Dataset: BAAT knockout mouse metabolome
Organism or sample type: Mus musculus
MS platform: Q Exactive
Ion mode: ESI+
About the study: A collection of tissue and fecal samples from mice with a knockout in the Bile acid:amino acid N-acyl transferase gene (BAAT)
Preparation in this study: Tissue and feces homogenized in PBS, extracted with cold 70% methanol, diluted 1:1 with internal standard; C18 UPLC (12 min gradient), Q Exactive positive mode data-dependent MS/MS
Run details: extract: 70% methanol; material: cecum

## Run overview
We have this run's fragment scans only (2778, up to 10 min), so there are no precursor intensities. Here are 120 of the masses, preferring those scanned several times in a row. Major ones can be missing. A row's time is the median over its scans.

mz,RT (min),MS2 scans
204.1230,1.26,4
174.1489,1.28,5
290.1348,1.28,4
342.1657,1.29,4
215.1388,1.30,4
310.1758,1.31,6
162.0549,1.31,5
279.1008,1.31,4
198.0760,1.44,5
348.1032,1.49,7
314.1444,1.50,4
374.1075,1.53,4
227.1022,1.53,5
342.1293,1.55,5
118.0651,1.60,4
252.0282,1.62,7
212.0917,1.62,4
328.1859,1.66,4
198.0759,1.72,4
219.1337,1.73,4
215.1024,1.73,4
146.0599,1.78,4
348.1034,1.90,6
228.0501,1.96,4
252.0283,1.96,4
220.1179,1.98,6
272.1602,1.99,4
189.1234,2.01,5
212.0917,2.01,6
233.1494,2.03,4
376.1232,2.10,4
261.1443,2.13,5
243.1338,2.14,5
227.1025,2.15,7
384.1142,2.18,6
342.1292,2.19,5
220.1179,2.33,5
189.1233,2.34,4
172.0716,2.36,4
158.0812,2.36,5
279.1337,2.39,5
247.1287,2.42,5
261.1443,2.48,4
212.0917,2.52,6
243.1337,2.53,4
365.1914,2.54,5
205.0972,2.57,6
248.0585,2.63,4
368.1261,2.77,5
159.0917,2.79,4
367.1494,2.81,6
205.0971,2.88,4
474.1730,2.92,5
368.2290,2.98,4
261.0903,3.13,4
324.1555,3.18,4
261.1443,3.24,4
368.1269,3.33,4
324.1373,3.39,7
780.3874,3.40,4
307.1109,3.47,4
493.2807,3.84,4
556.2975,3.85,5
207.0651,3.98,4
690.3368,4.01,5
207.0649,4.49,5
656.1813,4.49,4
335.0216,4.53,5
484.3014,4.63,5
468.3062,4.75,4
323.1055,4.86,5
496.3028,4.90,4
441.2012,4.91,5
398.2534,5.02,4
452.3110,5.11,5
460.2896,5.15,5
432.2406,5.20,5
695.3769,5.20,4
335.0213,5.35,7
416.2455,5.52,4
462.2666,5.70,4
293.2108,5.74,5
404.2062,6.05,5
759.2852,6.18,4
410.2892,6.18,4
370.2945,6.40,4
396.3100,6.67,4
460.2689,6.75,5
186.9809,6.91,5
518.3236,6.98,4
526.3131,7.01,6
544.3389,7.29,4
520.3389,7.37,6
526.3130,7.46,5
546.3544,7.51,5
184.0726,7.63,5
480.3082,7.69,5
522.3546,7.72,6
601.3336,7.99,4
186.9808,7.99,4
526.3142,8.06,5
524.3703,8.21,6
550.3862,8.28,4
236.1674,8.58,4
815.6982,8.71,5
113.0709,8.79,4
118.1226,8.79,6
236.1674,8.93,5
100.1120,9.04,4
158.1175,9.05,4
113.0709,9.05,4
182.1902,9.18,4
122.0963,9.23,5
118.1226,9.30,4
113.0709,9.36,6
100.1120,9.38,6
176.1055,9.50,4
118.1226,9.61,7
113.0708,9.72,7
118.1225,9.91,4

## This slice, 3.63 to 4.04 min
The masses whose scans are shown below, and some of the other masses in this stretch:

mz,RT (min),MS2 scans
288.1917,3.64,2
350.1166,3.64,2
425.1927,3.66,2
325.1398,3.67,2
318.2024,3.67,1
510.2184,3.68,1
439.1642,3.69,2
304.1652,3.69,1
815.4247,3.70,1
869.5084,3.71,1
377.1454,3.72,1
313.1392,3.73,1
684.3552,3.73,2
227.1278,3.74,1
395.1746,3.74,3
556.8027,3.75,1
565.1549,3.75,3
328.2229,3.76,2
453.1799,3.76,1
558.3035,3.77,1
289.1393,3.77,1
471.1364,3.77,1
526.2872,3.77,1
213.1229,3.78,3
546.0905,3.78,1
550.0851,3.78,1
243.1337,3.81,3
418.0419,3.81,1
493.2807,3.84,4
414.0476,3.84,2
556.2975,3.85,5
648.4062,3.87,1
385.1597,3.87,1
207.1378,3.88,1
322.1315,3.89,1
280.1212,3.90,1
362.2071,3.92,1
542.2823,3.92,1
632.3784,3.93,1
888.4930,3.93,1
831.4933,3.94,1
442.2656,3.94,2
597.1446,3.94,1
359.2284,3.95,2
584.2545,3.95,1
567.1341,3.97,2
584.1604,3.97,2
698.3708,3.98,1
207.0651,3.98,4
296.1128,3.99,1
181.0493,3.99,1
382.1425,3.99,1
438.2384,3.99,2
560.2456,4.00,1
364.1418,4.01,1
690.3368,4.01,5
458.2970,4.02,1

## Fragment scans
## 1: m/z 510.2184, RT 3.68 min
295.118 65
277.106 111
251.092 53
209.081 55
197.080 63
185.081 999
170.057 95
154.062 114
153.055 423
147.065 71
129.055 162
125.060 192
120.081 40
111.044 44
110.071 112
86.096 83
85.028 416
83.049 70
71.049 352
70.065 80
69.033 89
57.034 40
Tentatively COc1cc(OC2OC(CO)C(O)C(O)C2OC2OC(C)C(O)C(O)C2O)cc(OC)c1OC or a related isomer (C21H32O13, [M+NH4]+).
Fragment ions: m/z 277.106 C15H17O5+; m/z 251.092 C13H15O5+; m/z 209.081 C11H13O4+; m/z 197.080 C10H13O4+; m/z 185.081 C9H13O4+; m/z 154.062 C8H10O3+•; m/z 153.055 C8H9O3+; m/z 147.065 C6H11O4+; m/z 129.055 C6H9O3+; m/z 125.060 C7H9O2+; m/z 111.044 C6H7O2+; m/z 85.028 C4H5O2+; m/z 83.049 C5H7O+; m/z 71.049 C4H7O+; m/z 69.033 C4H5O+; m/z 57.034 C3H5O+

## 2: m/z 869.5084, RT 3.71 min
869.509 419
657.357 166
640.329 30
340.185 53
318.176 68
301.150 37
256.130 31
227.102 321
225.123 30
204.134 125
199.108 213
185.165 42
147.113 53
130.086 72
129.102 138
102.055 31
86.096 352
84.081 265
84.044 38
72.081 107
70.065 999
Likely formula C39H68N10O12 ([M+H]+, ion C39H69N10O12+).
Fragment ions: m/z 869.509 C39H69N10O12+ (precursor); m/z 318.176 C12H24N5O5+; m/z 227.102 C10H15N2O4+; m/z 204.134 C8H18N3O3+; m/z 199.108 C9H15N2O3+; m/z 185.165 C10H21N2O+; m/z 147.113 C6H15N2O2+; m/z 130.086 C6H12NO2+; m/z 129.102 C6H13N2O+; m/z 86.096 C5H12N+; m/z 84.081 C5H10N+; m/z 72.081 C4H10N+; m/z 70.065 C4H8N+

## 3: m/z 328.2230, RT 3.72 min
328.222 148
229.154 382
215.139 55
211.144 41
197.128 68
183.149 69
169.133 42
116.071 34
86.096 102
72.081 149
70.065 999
Tentatively Diprotin B, CC(C)CC(NC(=O)C1CCCN1C(=O)C(N)C(C)C)C(=O)O or a related isomer (C16H29N3O4, [M+H]+). Likely class: Carboxylic acids and derivatives.
Fragment ions: m/z 328.222 C16H30N3O4+ (precursor); m/z 229.154 C11H21N2O3+; m/z 215.139 C10H19N2O3+; m/z 211.144 C11H19N2O2+; m/z 197.128 C10H17N2O2+; m/z 183.149 C10H19N2O+; m/z 169.133 C9H17N2O+; m/z 86.096 C5H12N+; m/z 72.081 C4H10N+; m/z 70.065 C4H8N+
Possible structures for C16H29N3O4 [M+H]+ (probability): Diprotin B, CC(C)CC(NC(=O)C1CCCN1C(=O)C(N)C(C)C)C(=O)O (30%); CCC(C)C(NC(=O)C1CCCN1C(=O)C(N)C(C)C)C(=O)O (11%); other (59%)

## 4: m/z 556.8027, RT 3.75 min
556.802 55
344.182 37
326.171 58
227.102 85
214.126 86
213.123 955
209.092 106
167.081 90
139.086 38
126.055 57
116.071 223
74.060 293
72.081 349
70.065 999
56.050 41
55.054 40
Low-mass fragments fit 167.081 C8H11N2O2+, 126.055 C6H8NO2+, 116.071 C5H10NO2+, 74.060 C3H8NO+, 72.081 C4H10N+, 70.065 C4H8N+. Commonly read as 70.065 (proline immonium), though other structures fit. No confident formula. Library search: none.

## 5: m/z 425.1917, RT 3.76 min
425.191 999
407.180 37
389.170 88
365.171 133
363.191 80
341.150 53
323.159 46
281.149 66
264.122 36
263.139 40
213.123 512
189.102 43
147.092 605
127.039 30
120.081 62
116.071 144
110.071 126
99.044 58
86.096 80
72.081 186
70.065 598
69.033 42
Ion formula probably C20H29N2O8+.
Fragment ions: m/z 425.191 C20H29N2O8+ (precursor); m/z 407.180 C20H27N2O7+; m/z 389.170 C20H25N2O6+; m/z 365.171 C18H25N2O6+; m/z 363.191 C19H27N2O5+; m/z 341.150 C19H21N2O4+; m/z 323.159 C16H23N2O5+; m/z 281.149 C14H21N2O4+; m/z 264.122 C14H18NO4+; m/z 263.139 C14H19N2O3+; m/z 213.123 C10H17N2O3+; m/z 189.102 C11H13N2O+; m/z 147.092 C9H11N2+; m/z 127.039 C6H7O3+; m/z 120.081 C8H10N+; m/z 116.071 C5H10NO2+; m/z 99.044 C5H7O2+; m/z 86.096 C5H12N+; m/z 72.081 C4H10N+; m/z 70.065 C4H8N+; m/z 69.033 C4H5O+

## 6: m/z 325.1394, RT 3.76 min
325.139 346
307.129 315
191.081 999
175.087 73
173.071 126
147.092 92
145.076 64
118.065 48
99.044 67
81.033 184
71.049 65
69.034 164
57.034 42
[M+H]+ of C15H20N2O6, probably Quinoxalinedione + 2Methyl +, Cc1cc2[nH]c(=O)c(=O)n(CC(O)C(O)C(O)CO)c2cc1C. Likely class: Diazanaphthalenes.
Fragment ions: m/z 325.139 C15H21N2O6+ (precursor); m/z 307.129 C15H19N2O5+; m/z 191.081 C10H11N2O2+ (*n1c(=O)c(=O)[nH]c2cc(C)c(C)cc21); m/z 175.087 C10H11N2O+; m/z 173.071 C10H9N2O+; m/z 147.092 C9H11N2+; m/z 145.076 C9H9N2+; m/z 118.065 C8H8N+; m/z 99.044 C5H7O2+; m/z 81.033 C5H5O+; m/z 71.049 C4H7O+; m/z 69.034 C4H5O+; m/z 57.034 C3H5O+
Possible structures for C15H20N2O6 [M+H]+ (probability): Quinoxalinedione + 2Methyl +, Cc1cc2[nH]c(=O)c(=O)n(CC(O)C(O)C(O)CO)c2cc1C (83%); other (17%)

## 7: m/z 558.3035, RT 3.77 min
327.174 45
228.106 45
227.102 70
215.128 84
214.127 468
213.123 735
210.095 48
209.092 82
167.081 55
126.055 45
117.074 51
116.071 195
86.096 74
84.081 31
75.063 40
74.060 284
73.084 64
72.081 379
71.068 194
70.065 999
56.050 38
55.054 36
Low-mass fragments fit 167.081 C8H11N2O2+, 116.071 C5H10NO2+, 86.096 C5H12N+, 74.060 C3H8NO+, 72.081 C4H10N+, 70.065 C4H8N+. Commonly read as 70.065 (proline immonium), though other structures fit. No confident formula. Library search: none.

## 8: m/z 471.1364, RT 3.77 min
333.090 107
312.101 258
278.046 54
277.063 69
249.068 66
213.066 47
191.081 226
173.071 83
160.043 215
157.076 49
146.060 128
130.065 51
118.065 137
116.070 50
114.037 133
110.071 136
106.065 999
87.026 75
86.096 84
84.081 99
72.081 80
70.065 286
Likely formula C19H26N4O6S2 ([M+H]+, ion C19H27N4O6S2+).
Fragment ions: m/z 312.101 C13H18N3O4S+; m/z 249.068 C12H13N2O2S+; m/z 191.081 C10H11N2O2+; m/z 173.071 C10H9N2O+; m/z 160.043 C6H10NO2S+; m/z 157.076 C10H9N2+; m/z 146.060 C9H8NO+; m/z 130.065 C9H8N+; m/z 118.065 C8H8N+; m/z 116.070 C5H10NO2+; m/z 114.037 C5H8NS+; m/z 110.071 C5H8N3+; m/z 106.065 C7H8N+; m/z 87.026 C4H7S+; m/z 86.096 C5H12N+; m/z 84.081 C5H10N+; m/z 72.081 C4H10N+; m/z 70.065 C4H8N+
Possible structures for C19H26N4O6S2 [M+H]+ (probability): CC1(C)SC(C(NC(=O)C(N)c2ccccc2)C(=O)NC(CS)C(=O)O)NC1C(=O)O (in silico) (19%); other (81%)

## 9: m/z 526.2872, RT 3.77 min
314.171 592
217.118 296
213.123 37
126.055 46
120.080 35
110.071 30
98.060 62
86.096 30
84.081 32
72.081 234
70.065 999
Ion formula probably C24H40N5O8+.
Fragment ions: m/z 314.171 C14H24N3O5+; m/z 217.118 C9H17N2O4+; m/z 126.055 C6H8NO2+; m/z 98.060 C5H8NO+; m/z 72.081 C4H10N+; m/z 70.065 C4H8N+

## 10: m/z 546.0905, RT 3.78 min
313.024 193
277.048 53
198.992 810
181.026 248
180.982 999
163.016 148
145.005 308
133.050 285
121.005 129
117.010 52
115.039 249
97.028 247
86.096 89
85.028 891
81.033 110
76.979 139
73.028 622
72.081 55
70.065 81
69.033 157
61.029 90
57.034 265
Likely formula C17H27Cl3O12 ([M+NH4]+, ion C17H31Cl3NO12+). Likely class: Organooxygen compounds.
Fragment ions: m/z 277.048 C11H14ClO6+; m/z 198.992 C6H9Cl2O3+; m/z 181.026 C6H10ClO4+; m/z 180.982 C6H7Cl2O2+; m/z 163.016 C6H8ClO3+; m/z 145.005 C6H6ClO2+; m/z 133.050 C5H9O4+; m/z 121.005 C4H6ClO2+; m/z 117.010 C5H6ClO+; m/z 115.039 C5H7O3+; m/z 97.028 C5H5O2+; m/z 85.028 C4H5O2+; m/z 81.033 C5H5O+; m/z 76.979 C2H2ClO+; m/z 73.028 C3H5O2+; m/z 69.033 C4H5O+; m/z 61.029 C2H5O2+; m/z 57.034 C3H5O+
Possible structures for C17H27Cl3O12 [M+NH4]+ (probability): OC1COC(OCC2OC(OC3(CCl)OC(CCl)C(O)C3O)C(O)C(O)C2Cl)C(O)C1O (in silico) (12%); other (88%)

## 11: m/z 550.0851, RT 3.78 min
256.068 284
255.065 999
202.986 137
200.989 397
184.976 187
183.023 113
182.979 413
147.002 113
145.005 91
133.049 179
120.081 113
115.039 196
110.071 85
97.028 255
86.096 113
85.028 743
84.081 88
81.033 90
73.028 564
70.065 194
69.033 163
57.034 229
Low-mass fragments fit 133.049 C5H9O4+, 120.081 C8H10N+, 115.039 C5H7O3+, 110.071 C5H8N3+, 97.028 C5H5O2+, 86.096 C5H12N+, 85.028 C4H5O2+, 84.081 C5H10N+, 81.033 C5H5O+, 73.028 C3H5O2+, 70.065 C4H8N+, 69.033 C4H5O+, 57.034 C3H5O+. Commonly read as 70.065 (proline immonium), though other structures fit. No confident formula. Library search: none.

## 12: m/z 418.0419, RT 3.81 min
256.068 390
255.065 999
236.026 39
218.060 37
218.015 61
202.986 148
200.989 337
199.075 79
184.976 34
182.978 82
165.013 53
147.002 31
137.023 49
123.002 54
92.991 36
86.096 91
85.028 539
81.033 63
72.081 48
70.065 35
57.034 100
Low-mass fragments fit 86.096 C5H12N+, 85.028 C4H5O2+, 81.033 C5H5O+, 57.034 C3H5O+. No confident formula. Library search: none.

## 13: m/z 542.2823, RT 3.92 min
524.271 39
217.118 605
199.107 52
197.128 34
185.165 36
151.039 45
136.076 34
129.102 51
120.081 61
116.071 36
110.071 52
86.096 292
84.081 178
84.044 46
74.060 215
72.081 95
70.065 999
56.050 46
Low-mass fragments fit 129.102 C6H13N2O+, 120.081 C8H10N+, 110.071 C5H8N3+, 86.096 C5H12N+, 84.081 C5H10N+, 74.060 C3H8NO+, 72.081 C4H10N+, 70.065 C4H8N+. Commonly read as 84.081 (lysine or pipecolate immonium), 70.065 (proline immonium), though other structures fit. Tentative formulas, best first: C27H41N3NaO7+, score 0.26. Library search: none.

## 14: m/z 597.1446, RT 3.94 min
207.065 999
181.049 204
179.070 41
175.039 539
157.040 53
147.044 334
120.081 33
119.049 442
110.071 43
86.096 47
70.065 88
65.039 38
Ion formula C26H29O16+; adduct and structure open. This ion alone may not settle the call.
Fragment ions: m/z 207.065 C11H11O4+; m/z 181.049 C9H9O4+; m/z 179.070 C10H11O3+; m/z 175.039 C10H7O3+; m/z 147.044 C9H7O2+; m/z 119.049 C8H7O+

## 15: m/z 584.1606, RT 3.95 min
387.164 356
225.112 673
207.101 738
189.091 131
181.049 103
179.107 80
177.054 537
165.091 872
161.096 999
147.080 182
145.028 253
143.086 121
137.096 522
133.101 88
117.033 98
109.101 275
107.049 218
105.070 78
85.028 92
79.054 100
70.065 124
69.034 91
The ion is best explained as C25H30NO15+.
Fragment ions: m/z 225.112 C12H17O4+; m/z 207.101 C12H15O3+; m/z 189.091 C12H13O2+; m/z 181.049 C9H9O4+; m/z 179.107 C11H15O2+; m/z 177.054 C10H9O3+; m/z 165.091 C10H13O2+; m/z 161.096 C11H13O+; m/z 147.080 C10H11O+; m/z 145.028 C9H5O2+; m/z 143.086 C11H11+; m/z 137.096 C9H13O+; m/z 133.101 C10H13+; m/z 117.033 C8H5O+; m/z 109.101 C8H13+; m/z 107.049 C7H7O+; m/z 105.070 C8H9+; m/z 85.028 C4H5O2+; m/z 79.054 C6H7+; m/z 69.034 C4H5O+

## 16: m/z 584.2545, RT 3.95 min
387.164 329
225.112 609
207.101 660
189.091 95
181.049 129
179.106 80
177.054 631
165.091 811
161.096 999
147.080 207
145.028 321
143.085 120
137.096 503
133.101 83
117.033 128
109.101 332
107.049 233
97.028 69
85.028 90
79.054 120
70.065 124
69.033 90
Ion formula C24H42NO15+; adduct and structure open.
Fragment ions: m/z 387.164 C18H27O9+; m/z 225.112 C12H17O4+; m/z 207.101 C12H15O3+; m/z 189.091 C12H13O2+; m/z 181.049 C9H9O4+; m/z 179.106 C11H15O2+; m/z 177.054 C10H9O3+; m/z 165.091 C10H13O2+; m/z 161.096 C11H13O+; m/z 147.080 C10H11O+; m/z 145.028 C9H5O2+; m/z 143.085 C11H11+; m/z 137.096 C9H13O+; m/z 133.101 C10H13+; m/z 117.033 C8H5O+; m/z 109.101 C8H13+; m/z 107.049 C7H7O+; m/z 97.028 C5H5O2+; m/z 85.028 C4H5O2+; m/z 79.054 C6H7+; m/z 69.033 C4H5O+

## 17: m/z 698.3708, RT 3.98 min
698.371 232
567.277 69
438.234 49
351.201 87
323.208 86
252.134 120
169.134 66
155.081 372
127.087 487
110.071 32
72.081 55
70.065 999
Likely formula C31H51N7O11 ([M+H]+, ion C31H52N7O11+). Likely class: Polypeptides.
Fragment ions: m/z 698.371 C31H52N7O11+ (precursor); m/z 567.277 C25H39N6O9+; m/z 323.208 C16H27N4O3+; m/z 252.134 C12H18N3O3+; m/z 169.134 C9H17N2O+; m/z 155.081 C7H11N2O2+; m/z 127.087 C6H11N2O+; m/z 72.081 C4H10N+; m/z 70.065 C4H8N+
Possible structures for C31H51N7O11 [M+H]+ (probability): CCC(C)C(NC(=O)C(CCC(=O)O)NC(=O)C(CO)NC(=O)C(NC(=O)C1CCCN1C(=O)C1CCCN1C(=O)CN)C(C)C)C(=O)O (in silico) (7%); CC(C)CC(NC(=O)C(CCC(=O)O)NC(=O)C(CO)NC(=O)C(NC(=O)C1CCCN1C(=O)C1CCCN1C(=O)CN)C(C)C)C(=O)O (in silico) (6%); other (87%)

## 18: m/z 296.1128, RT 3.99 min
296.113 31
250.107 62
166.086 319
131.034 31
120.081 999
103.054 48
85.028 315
Likely formula C14H17NO6 ([M+H]+, ion C14H18NO6+). Likely class: Carboxylic acids and derivatives.
Fragment ions: m/z 296.113 C14H18NO6+ (precursor); m/z 250.107 C13H16NO4+; m/z 166.086 C9H12NO2+; m/z 120.081 C8H10N+; m/z 103.054 C8H7+; m/z 85.028 C4H5O2+
Possible structures for C14H17NO6 [M+H]+ (probability): O=C(CCC(O)C(=O)O)NC(Cc1ccccc1)C(=O)O (in silico) (20%); 2-[[(1R)-1-carboxy-2-phenylethyl]amino]pentanedioic acid, O=C(O)CCC(NC(Cc1ccccc1)C(=O)O)C(=O)O (3%); other (77%)

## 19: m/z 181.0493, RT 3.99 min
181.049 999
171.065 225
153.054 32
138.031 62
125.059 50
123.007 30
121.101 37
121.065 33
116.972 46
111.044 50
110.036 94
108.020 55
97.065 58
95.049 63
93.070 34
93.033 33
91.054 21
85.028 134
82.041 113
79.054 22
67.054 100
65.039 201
[M+H-H2O]+ of C9H10O5, probably Syringic acid, COc1cc(C(=O)O)cc(OC)c1O. Likely class: Benzene and substituted derivatives.
Fragment ions: m/z 181.049 C9H9O4+ (precursor); m/z 153.054 C8H9O3+; m/z 138.031 C7H6O3+•; m/z 125.059 C7H9O2+; m/z 111.044 C6H7O2+; m/z 110.036 C6H6O2+•; m/z 108.020 C6H4O2+•; m/z 97.065 C6H9O+; m/z 95.049 C6H7O+; m/z 93.070 C7H9+; m/z 93.033 C6H5O+; m/z 91.054 C7H7+; m/z 85.028 C4H5O2+; m/z 79.054 C6H7+; m/z 67.054 C5H7+; m/z 65.039 C5H5+
Possible structures for C9H10O5 [M+H-H2O]+ (probability): Syringic acid, COc1cc(C(=O)O)cc(OC)c1O (72%); 3-Hydroxy-4,5-dimethoxybenzoic acid, COc1cc(C(=O)O)cc(O)c1OC (5%); other (23%)

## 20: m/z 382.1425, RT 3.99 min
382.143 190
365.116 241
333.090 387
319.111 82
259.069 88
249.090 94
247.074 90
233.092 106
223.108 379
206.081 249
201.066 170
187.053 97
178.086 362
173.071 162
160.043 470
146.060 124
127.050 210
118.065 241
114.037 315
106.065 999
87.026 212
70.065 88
Likely formula C17H23N3O5S ([M+H]+, ion C17H24N3O5S+). Likely class: Carboxylic acids and derivatives.
Fragment ions: m/z 382.143 C17H24N3O5S+ (precursor); m/z 365.116 C17H21N2O5S+; m/z 333.090 C16H17N2O4S+; m/z 319.111 C16H19N2O3S+; m/z 249.090 C9H17N2O4S+; m/z 247.074 C9H15N2O4S+; m/z 233.092 C12H13N2O3+; m/z 223.108 C11H15N2O3+; m/z 206.081 C11H12NO3+; m/z 201.066 C11H9N2O2+; m/z 178.086 C10H12NO2+; m/z 173.071 C10H9N2O+; m/z 160.043 C6H10NO2S+; m/z 146.060 C9H8NO+; m/z 127.050 C5H7N2O2+; m/z 118.065 C8H8N+; m/z 114.037 C5H8NS+; m/z 106.065 C7H8N+; m/z 87.026 C4H7S+; m/z 70.065 C4H8N+
Possible structures for C17H23N3O5S [M+H]+ (probability): COC(=O)C(NC(=O)C(N)c1ccccc1)C1NC(C(=O)O)C(C)(C)S1 (in silico) (14%); other (86%)

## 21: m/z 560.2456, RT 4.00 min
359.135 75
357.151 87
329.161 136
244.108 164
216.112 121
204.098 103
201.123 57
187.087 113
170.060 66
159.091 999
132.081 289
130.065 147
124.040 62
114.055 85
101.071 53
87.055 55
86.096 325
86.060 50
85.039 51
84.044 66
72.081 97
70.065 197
Likely formula C25H33N7O8 ([M+H]+, ion C25H34N7O8+). Likely class: Polypeptides.
Fragment ions: m/z 359.135 C17H19N4O5+; m/z 357.151 C13H21N6O6+; m/z 329.161 C17H21N4O3+; m/z 244.108 C13H14N3O2+; m/z 216.112 C12H14N3O+; m/z 204.098 C7H14N3O4+; m/z 201.123 C9H17N2O3+; m/z 187.087 C11H11N2O+; m/z 170.060 C11H8NO+; m/z 159.091 C10H11N2+; m/z 132.081 C9H10N+; m/z 130.065 C9H8N+; m/z 124.040 C6H6NO2+; m/z 114.055 C5H8NO2+; m/z 101.071 C4H9N2O+; m/z 87.055 C3H7N2O+; m/z 86.096 C5H12N+; m/z 86.060 C4H8NO+; m/z 85.039 C3H5N2O+; m/z 84.044 C4H6NO+; m/z 72.081 C4H10N+; m/z 70.065 C4H8N+
Possible structures for C25H33N7O8 [M+H]+ (probability): CC(=O)NC(C)C(=O)NCC(=O)NC(Cc1c[nH]c2ccccc12)C(=O)NC(CC(N)=O)C(=O)NC(C)C(=O)O (in silico) (22%); other (78%)

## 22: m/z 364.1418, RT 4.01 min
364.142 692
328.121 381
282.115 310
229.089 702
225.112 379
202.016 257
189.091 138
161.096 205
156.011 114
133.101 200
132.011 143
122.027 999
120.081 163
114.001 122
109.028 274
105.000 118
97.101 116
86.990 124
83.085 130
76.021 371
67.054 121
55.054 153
Likely formula C15H25NO7S ([M+H]+, ion C15H26NO7S+). Likely class: Carboxylic acids and derivatives.
Fragment ions: m/z 364.142 C15H26NO7S+ (precursor); m/z 328.121 C15H22NO5S+; m/z 282.115 C14H20NO3S+; m/z 229.089 C11H17O3S+; m/z 225.112 C12H17O4+; m/z 202.016 C7H8NO4S+; m/z 189.091 C12H13O2+; m/z 161.096 C11H13O+; m/z 156.011 C6H6NO2S+; m/z 133.101 C10H13+; m/z 132.011 C4H6NO2S+; m/z 122.027 C3H8NO2S+; m/z 120.081 C8H10N+; m/z 114.001 C4H4NOS+; m/z 109.028 C6H5O2+; m/z 105.000 C3H5O2S+; m/z 97.101 C7H13+; m/z 86.990 C3H3OS+; m/z 83.085 C6H11+; m/z 76.021 C2H6NS+; m/z 67.054 C5H7+; m/z 55.054 C4H7+
Possible structures for C15H25NO7S [M+H]+ (probability): NC(CSC(CC(=O)CCCCCCCC(=O)O)C(=O)O)C(=O)O (in silico) (17%); other (83%)

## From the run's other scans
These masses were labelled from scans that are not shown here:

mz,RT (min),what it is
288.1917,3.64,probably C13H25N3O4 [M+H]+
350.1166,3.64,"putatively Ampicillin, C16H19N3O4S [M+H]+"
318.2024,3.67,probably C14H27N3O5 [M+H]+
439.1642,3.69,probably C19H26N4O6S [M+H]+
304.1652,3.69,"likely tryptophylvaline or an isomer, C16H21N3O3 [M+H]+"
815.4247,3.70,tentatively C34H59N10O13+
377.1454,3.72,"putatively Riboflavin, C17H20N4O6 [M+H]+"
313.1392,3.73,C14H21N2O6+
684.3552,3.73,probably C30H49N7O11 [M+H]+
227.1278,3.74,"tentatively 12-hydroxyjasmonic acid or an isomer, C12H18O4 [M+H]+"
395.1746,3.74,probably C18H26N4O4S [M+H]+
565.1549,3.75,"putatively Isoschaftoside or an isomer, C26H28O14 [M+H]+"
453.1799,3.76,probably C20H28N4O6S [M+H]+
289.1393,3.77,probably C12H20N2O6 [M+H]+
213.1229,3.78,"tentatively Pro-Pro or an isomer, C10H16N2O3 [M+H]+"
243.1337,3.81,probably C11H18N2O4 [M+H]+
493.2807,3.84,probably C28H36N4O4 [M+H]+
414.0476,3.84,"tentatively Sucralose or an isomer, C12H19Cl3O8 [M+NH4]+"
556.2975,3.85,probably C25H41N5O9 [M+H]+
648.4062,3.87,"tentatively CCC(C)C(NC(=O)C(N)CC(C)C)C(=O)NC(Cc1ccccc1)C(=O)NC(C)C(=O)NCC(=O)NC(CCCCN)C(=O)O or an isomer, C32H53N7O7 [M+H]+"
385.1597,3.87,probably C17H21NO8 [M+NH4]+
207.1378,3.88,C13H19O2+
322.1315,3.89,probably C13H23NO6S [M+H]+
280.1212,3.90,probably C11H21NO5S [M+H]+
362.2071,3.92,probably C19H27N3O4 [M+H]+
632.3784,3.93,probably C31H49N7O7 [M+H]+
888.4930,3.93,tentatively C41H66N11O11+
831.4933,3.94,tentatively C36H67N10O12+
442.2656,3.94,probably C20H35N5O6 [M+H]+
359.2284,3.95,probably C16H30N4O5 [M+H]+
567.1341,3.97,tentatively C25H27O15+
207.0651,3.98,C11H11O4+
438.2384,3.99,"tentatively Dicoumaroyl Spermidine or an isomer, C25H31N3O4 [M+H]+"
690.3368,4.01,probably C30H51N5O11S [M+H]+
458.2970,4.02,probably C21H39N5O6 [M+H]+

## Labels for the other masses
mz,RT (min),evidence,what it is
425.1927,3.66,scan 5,tentatively C20H29N2O8+
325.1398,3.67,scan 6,"likely Quinoxalinedione + 2Methyl +, C15H20N2O6 [M+H]+"
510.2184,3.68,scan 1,"tentatively COc1cc(OC2OC(CO)C(O)C(O)C2OC2OC(C)C(O)C(O)C2O)cc(OC)c1OC or an isomer, C21H32O13 [M+NH4]+"
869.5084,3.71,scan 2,probably C39H68N10O12 [M+H]+
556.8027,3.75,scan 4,unlabelled
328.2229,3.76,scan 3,"tentatively Diprotin B or an isomer, C16H29N3O4 [M+H]+"
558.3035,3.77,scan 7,unlabelled
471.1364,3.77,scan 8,probably C19H26N4O6S2 [M+H]+
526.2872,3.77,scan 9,tentatively C24H40N5O8+
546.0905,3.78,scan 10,probably C17H27Cl3O12 [M+NH4]+
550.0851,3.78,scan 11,unlabelled
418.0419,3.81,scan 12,unlabelled
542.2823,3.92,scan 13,unlabelled
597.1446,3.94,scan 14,probably C26H29O16+
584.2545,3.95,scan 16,C24H42NO15+
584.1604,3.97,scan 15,C25H30NO15+
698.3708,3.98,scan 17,probably C31H51N7O11 [M+H]+
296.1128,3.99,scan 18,probably C14H17NO6 [M+H]+
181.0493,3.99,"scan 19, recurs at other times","likely Syringic acid, C9H10O5 [M+H-H2O]+ (perhaps background, or a peak's tail)"
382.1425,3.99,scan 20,probably C17H23N3O5S [M+H]+
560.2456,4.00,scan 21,probably C25H33N7O8 [M+H]+
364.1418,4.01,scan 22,probably C15H25NO7S [M+H]+